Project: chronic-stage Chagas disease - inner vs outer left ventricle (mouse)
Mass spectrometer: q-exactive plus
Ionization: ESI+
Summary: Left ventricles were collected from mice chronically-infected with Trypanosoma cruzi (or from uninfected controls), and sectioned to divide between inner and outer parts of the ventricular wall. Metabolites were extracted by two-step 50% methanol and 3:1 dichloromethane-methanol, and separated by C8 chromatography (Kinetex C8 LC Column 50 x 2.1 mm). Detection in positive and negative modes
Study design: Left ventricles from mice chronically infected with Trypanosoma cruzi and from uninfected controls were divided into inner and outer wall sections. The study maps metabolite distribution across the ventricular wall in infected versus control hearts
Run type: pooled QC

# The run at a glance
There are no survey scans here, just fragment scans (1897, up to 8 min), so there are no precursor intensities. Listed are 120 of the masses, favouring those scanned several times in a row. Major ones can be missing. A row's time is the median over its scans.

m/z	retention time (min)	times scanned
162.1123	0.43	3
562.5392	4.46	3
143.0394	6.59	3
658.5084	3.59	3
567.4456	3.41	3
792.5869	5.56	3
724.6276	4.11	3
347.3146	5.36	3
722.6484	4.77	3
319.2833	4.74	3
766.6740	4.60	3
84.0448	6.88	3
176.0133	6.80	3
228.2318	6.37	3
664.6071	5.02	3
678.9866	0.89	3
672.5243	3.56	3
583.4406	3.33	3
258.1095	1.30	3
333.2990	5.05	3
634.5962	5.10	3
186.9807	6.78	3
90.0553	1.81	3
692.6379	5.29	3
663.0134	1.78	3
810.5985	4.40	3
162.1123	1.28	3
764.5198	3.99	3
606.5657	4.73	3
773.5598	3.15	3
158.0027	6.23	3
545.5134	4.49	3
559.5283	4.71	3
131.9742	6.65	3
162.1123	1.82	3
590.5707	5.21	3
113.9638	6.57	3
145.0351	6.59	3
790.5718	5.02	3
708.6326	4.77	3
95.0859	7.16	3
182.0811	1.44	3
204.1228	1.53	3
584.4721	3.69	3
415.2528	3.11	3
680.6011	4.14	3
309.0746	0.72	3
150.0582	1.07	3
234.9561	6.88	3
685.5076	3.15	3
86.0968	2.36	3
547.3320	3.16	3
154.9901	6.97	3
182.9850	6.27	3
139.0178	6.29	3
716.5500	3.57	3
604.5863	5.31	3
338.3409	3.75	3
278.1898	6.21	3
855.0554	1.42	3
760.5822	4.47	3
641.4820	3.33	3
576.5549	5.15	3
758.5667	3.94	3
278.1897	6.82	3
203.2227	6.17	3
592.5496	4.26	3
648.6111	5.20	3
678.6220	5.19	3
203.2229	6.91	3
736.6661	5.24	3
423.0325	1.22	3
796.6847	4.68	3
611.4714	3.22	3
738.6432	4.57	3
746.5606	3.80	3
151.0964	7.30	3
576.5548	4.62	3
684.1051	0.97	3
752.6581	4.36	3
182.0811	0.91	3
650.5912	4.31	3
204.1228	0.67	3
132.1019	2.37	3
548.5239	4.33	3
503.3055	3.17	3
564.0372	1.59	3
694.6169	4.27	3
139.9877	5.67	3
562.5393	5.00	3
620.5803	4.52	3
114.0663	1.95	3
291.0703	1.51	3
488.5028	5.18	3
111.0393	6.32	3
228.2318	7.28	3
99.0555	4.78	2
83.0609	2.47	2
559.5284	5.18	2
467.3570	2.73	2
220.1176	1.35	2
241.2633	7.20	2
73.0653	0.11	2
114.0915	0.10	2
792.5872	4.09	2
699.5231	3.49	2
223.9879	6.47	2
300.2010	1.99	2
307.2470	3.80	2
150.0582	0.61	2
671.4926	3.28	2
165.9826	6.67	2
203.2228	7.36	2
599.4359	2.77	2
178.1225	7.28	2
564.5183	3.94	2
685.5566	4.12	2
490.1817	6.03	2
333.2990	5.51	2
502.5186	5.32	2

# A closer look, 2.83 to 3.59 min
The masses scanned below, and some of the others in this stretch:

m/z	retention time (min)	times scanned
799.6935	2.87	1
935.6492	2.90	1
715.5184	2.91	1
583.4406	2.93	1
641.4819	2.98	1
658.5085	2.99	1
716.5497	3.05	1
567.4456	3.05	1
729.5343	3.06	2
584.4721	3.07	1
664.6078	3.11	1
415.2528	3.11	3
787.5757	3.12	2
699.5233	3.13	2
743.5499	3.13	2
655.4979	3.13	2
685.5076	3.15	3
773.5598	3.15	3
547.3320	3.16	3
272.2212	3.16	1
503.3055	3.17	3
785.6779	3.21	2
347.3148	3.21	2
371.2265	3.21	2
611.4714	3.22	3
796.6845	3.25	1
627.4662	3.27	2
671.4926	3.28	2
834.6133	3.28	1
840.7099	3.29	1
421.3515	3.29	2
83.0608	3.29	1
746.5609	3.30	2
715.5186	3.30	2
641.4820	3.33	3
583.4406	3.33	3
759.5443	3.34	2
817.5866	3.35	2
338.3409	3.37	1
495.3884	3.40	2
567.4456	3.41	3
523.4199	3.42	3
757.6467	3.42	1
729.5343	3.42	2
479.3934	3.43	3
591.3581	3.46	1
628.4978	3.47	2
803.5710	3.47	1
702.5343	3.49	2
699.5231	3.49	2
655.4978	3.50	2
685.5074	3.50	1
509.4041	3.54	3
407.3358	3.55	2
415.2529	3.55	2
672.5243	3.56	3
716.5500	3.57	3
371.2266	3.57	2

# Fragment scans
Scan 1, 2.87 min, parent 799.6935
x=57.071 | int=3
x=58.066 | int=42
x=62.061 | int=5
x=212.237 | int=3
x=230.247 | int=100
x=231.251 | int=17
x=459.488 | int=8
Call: Small ions: 62.061 C2H8NO+, 58.066 C3H8N+.

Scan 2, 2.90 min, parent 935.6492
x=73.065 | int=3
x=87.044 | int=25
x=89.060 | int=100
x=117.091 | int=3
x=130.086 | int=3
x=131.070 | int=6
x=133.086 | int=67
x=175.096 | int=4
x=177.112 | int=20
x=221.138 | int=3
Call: Best ion formula, uncertain: C46H95O18+. This ion alone may not settle the call. (p = 0.68)

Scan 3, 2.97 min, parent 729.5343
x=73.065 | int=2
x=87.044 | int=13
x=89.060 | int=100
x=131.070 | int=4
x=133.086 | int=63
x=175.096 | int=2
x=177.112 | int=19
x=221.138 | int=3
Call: Best ion formula, uncertain: C37H77O13+. (p = 0.82) Class: Organooxygen compounds.

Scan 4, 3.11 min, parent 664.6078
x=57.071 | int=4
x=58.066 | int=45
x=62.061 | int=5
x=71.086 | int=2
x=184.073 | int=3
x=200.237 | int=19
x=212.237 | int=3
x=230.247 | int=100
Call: Small ions: 62.061 C2H8NO+, 58.066 C3H8N+.

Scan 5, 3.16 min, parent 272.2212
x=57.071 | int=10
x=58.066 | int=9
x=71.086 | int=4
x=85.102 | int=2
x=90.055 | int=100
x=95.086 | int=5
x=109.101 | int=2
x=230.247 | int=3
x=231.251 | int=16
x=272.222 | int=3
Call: Ion C15H30NO3+, likely [M+H]+ of C15H29NO3; structure open. (p = 0.95)

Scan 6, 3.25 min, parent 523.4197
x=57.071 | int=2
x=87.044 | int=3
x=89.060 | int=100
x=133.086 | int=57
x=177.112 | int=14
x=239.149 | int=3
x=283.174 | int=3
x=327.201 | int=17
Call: Ion C28H59O8+, likely [M+H]+ of C28H58O8; structure open. (p = 0.96).
Ranked candidates for C28H58O8 [M+H]+: CCCCCCCCCCCCCCOCCOCCOCCOCCOCCOCCOCCO 40% | CCCCCCCCCCCCC(C)OCCOCCOCCOCCOCCOCCOCCO (in silico) 4% | not listed 56%

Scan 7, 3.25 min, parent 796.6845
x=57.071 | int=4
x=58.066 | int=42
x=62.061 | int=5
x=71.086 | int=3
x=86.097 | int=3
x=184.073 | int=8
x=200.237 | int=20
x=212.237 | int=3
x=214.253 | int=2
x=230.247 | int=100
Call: Small ions: 62.061 C2H8NO+, 58.066 C3H8N+.

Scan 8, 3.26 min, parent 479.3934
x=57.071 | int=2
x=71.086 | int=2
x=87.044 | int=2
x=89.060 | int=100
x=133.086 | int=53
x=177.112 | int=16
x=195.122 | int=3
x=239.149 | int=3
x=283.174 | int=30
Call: Ion C26H55O7+, likely [M+H]+ of C26H54O7; structure open. (p = 0.98). Class: Organooxygen compounds.
Ranked candidates for C26H54O7 [M+H]+: 3,6,9,12,15,18-Hexaoxadotriacontan-1-ol, CCCCCCCCCCCCCCOCCOCCOCCOCCOCCOCCO 29% | CCCCCCCCCCCCC(C)OCCOCCOCCOCCOCCOCCO (in silico) 5% | not listed 66%

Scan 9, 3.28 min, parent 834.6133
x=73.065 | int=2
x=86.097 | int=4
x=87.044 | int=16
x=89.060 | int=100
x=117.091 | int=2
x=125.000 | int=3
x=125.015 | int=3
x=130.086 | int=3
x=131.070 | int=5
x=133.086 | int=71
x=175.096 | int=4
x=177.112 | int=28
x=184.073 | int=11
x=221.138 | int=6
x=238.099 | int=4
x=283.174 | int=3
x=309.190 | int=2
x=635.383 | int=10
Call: [M+NH4]+ of C41H84O15; a weak lead is CCCCCCCCCCCCCOCCOCCOCCOCCOCCOCCOCCOCCOCCOCCOCCOCCOCCOCCO or something close to it. (p = 0.65)

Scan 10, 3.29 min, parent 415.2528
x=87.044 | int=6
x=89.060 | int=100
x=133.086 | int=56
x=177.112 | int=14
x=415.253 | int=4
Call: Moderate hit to Nonaethylene glycol, OCCOCCOCCOCCOCCOCCOCCOCCOCCO; C18H38O10 as [M+H]+. The formula is firmer than the structure.

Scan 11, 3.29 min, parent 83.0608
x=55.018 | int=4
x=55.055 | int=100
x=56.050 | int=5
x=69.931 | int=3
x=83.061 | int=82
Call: Ion C4H7N2+, likely [M+H]+ of C4H6N2; structure open.

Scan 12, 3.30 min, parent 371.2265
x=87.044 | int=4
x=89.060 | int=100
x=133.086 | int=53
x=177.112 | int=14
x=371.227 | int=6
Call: Ion formula C16H35O9+; adduct and structure open. (p = 0.99) Class: Organooxygen compounds. May be an in-source fragment.

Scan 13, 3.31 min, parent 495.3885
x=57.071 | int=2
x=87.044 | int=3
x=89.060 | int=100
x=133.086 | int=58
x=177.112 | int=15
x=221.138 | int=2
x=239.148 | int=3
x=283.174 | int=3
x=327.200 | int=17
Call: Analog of Laureth-5 (CCCCCCCCCCCCOCCOCCOCCOCCOCCO); mass difference +88.0524, +C4H8O2. So [M+H]+ of C26H54O8. The formula is firmer than the structure.

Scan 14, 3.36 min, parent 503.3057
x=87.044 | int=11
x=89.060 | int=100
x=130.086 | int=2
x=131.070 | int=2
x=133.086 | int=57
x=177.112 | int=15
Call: undecaethylene glycol, C22H46O12, [M+H]+, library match (level 2). SMILES OCCOCCOCCOCCOCCOCCOCCOCCOCCOCCOCCO

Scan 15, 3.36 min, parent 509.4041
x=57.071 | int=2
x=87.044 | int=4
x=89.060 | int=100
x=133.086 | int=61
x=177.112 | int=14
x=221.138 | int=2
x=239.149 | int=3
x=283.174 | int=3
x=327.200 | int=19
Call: Ion C27H57O8+, likely [M+H]+ of C27H56O8; structure open. (p = 0.97). Class: Organooxygen compounds.
Ranked candidates for C27H56O8 [M+H]+: CCCCCCCCCCCCCOCCOCCOCCOCCOCCOCCOCCO 17% | CCCCCCCCCCCC(C)OCCOCCOCCOCCOCCOCCOCCO (in silico) 8% | CC(C)CCCCCCCCCCOCCOCCOCCOCCOCCOCCOCCO 4% | not listed 71%

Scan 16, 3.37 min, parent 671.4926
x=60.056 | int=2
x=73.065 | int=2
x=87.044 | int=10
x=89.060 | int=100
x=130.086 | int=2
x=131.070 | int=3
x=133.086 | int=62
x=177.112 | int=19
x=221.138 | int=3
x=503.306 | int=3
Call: Ion formula C34H71O12+; adduct and structure open. (p = 0.96) Class: Organooxygen compounds.

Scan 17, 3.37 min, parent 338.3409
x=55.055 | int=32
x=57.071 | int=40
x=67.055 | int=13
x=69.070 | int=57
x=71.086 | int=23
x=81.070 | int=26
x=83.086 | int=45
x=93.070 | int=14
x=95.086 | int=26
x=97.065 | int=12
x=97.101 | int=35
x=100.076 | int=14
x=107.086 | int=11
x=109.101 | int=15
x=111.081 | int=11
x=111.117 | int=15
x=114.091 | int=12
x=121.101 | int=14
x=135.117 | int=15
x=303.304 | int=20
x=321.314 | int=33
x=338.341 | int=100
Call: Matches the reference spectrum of FA 22:1 amide: C22H43NO, ion [M+H]+. The chain is known only by its carbons and double bonds.

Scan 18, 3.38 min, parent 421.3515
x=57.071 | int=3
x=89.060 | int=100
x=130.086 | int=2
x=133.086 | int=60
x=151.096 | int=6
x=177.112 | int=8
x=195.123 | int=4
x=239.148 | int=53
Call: Ion C23H49O6+, likely [M+H]+ of C23H48O6; structure open. (p = 0.99). Class: Organooxygen compounds.
Ranked candidates for C23H48O6 [M+H]+: 2-[2-[2-[2-(2-tridecoxyethoxy)ethoxy]ethoxy]ethoxy]ethanol, CCCCCCCCCCCCCOCCOCCOCCOCCOCCO 16% | CCCCCCCCCCCC(C)OCCOCCOCCOCCOCCO (in silico) 8% | not listed 76%

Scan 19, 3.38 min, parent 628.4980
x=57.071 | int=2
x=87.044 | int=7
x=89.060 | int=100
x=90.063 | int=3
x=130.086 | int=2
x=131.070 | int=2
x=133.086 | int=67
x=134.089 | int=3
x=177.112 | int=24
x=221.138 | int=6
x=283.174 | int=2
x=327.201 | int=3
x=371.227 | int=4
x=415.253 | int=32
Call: Ion C32H70NO10+, likely [M+NH4]+ of C32H66O10; structure open. (p = 0.94). Class: Organooxygen compounds.
Ranked candidates for C32H66O10 [M+NH4]+: CCCCCCCCCCCCCCOCCOCCOCCOCCOCCOCCOCCOCCOCCO 50% | not listed 50%

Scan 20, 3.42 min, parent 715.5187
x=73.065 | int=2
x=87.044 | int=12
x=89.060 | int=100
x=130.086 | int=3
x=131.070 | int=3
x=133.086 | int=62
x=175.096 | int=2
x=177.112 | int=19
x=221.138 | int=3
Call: Ion formula C36H75O13+; adduct and structure open. (p = 0.98) Class: Organooxygen compounds.

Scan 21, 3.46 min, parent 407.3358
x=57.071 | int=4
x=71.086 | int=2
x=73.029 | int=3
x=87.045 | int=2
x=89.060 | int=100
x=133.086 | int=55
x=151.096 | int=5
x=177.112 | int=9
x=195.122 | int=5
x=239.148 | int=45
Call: Putatively Laureth-5 (C22H46O6, [M+H]+): CCCCCCCCCCCCOCCOCCOCCOCCOCCO The spectrum does not place double bonds or branches. Class: Organooxygen compounds.

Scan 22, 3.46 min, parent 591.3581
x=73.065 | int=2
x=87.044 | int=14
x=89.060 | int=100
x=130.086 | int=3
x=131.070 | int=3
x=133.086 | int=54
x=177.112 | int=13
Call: Neutral formula C26H54O14 ([M+H]+); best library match HO-PEG13-OH, SMILES OCCOCCOCCOCCOCCOCCOCCOCCOCCOCCOCCOCCOCCO.

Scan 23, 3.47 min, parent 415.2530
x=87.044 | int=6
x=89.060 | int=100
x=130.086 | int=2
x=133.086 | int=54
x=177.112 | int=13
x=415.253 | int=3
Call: C18H38O10, [M+H]+: Nonaethylene glycol or an isomer (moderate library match). OCCOCCOCCOCCOCCOCCOCCOCCOCCO

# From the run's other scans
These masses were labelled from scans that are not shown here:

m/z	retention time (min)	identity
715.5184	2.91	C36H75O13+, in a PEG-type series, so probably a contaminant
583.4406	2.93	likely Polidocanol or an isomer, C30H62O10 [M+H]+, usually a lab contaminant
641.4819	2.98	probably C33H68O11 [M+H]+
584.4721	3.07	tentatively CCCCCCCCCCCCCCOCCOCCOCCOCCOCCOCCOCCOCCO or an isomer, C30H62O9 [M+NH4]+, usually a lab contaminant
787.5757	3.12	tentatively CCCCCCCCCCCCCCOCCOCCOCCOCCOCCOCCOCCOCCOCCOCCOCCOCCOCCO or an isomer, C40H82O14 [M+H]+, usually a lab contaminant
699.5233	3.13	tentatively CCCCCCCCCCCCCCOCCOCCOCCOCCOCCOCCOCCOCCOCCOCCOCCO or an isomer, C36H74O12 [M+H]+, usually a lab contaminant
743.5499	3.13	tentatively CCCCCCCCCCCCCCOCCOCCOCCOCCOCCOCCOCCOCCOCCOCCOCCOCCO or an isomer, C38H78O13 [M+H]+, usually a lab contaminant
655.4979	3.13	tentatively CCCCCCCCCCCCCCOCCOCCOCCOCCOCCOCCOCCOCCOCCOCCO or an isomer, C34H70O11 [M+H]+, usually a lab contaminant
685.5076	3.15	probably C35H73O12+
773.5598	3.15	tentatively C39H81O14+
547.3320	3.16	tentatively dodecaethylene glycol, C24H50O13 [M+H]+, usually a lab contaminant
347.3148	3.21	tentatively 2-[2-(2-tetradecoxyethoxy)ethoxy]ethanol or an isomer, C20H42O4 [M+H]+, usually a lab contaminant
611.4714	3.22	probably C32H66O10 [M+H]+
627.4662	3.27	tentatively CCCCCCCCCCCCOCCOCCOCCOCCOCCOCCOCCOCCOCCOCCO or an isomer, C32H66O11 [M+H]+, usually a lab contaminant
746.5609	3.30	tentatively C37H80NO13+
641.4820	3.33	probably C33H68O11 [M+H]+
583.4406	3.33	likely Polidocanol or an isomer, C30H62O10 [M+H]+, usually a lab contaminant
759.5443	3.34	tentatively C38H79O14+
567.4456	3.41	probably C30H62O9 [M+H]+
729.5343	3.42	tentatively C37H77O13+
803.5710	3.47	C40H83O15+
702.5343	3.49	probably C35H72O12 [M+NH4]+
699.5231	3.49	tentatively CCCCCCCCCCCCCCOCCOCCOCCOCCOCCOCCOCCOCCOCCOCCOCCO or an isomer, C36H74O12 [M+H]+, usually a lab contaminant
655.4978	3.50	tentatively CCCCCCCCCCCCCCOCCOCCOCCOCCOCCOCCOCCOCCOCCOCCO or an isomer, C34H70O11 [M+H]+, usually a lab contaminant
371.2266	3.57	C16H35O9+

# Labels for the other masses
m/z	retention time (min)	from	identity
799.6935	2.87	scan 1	unknown
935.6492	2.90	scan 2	tentatively C46H95O18+, in a PEG-type series, so probably a contaminant
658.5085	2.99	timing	probably [M+NH4]+ of the molecule that gives 641.4819 (C33H68O11)
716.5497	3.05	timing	probably [M+NH4]+ of the molecule that gives 699.5233 (C36H74O12), usually a lab contaminant
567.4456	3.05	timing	probably [M+H]+ of the molecule that gives 584.4721 (tentatively CCCCCCCCCCCCCCOCCOCCOCCOCCOCCOCCOCCOCCO or an isomer), usually a lab contaminant
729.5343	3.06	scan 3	tentatively C37H77O13+
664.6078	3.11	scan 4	unknown
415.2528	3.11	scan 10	tentatively Nonaethylene glycol or an isomer, C18H38O10 [M+H]+, usually a lab contaminant
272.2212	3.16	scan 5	probably C15H29NO3 [M+H]+
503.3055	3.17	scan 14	putatively undecaethylene glycol, C22H46O12 [M+H]+, usually a lab contaminant
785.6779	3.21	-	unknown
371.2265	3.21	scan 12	C16H35O9+
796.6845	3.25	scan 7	unknown
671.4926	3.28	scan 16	C34H71O12+
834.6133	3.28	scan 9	tentatively CCCCCCCCCCCCCOCCOCCOCCOCCOCCOCCOCCOCCOCCOCCOCCOCCOCCOCCO or an isomer, C41H84O15 [M+NH4]+, usually a lab contaminant
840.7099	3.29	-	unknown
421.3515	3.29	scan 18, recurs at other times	probably C23H48O6 [M+H]+ (perhaps background, or a peak's tail)
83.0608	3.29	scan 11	probably C4H6N2 [M+H]+
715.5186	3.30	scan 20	C36H75O13+
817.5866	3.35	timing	probably [M+H]+ of the molecule that gives 834.6133 (C41H84O15), usually a lab contaminant
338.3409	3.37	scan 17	putatively FA 22:1 amide, C22H43NO [M+H]+, usually a lab contaminant
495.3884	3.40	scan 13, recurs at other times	probably C26H54O8 [M+H]+ (perhaps background, or a peak's tail)
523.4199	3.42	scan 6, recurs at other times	probably C28H58O8 [M+H]+ (perhaps background, or a peak's tail)
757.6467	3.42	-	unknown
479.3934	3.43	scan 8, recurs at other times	probably C26H54O7 [M+H]+ (perhaps background, or a peak's tail)
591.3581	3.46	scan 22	putatively HO-PEG13-OH, C26H54O14 [M+H]+, usually a lab contaminant
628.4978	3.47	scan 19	probably C32H66O10 [M+NH4]+
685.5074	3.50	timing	probably [M+H]+ of the molecule that gives 702.5343 (C35H72O12)
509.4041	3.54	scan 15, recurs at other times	probably C27H56O8 [M+H]+ (perhaps background, or a peak's tail)
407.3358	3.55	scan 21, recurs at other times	putatively Laureth-5 or an isomer, C22H46O6 [M+H]+, usually a lab contaminant (perhaps background, or a peak's tail)
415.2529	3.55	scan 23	tentatively Nonaethylene glycol or an isomer, C18H38O10 [M+H]+, usually a lab contaminant
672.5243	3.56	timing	probably [M+NH4]+ of the molecule that gives 655.4978 (C34H70O11), usually a lab contaminant
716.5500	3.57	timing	probably [M+NH4]+ of the molecule that gives 699.5231 (C36H74O12), usually a lab contaminant

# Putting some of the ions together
- At 2.98 min, 2 masses probably come from one molecule, C33H68O11: 641.4819 [M+H]+ and 658.5085 [M+NH4]+.
- At 3.07 min, 2 masses probably come from one molecule, tentatively CCCCCCCCCCCCCCOCCOCCOCCOCCOCCOCCOCCOCCO or an isomer (C30H62O9), usually a lab contaminant: 584.4721 [M+NH4]+ and 567.4456 [M+H]+.
- At 3.13 min, 2 masses probably come from one molecule, tentatively CCCCCCCCCCCCCCOCCOCCOCCOCCOCCOCCOCCOCCOCCOCCOCCO or an isomer (C36H74O12), usually a lab contaminant: 699.5233 [M+H]+ and 716.5497 [M+NH4]+.
- At 3.28 min, 2 masses probably come from one molecule, tentatively CCCCCCCCCCCCCOCCOCCOCCOCCOCCOCCOCCOCCOCCOCCOCCOCCOCCOCCO or an isomer (C41H84O15), usually a lab contaminant: 834.6133 [M+NH4]+ and 817.5866 [M+H]+.
- At 3.49 min, 2 masses probably come from one molecule, C35H72O12: 702.5343 [M+NH4]+ and 685.5074 [M+H]+.
- At 3.49 min, 2 masses probably come from one molecule, tentatively CCCCCCCCCCCCCCOCCOCCOCCOCCOCCOCCOCCOCCOCCOCCOCCO or an isomer (C36H74O12), usually a lab contaminant: 699.5231 [M+H]+ and 716.5500 [M+NH4]+.
- At 3.50 min, 2 masses probably come from one molecule, tentatively CCCCCCCCCCCCCCOCCOCCOCCOCCOCCOCCOCCOCCOCCOCCO or an isomer (C34H70O11), usually a lab contaminant: 655.4978 [M+H]+ and 672.5243 [M+NH4]+.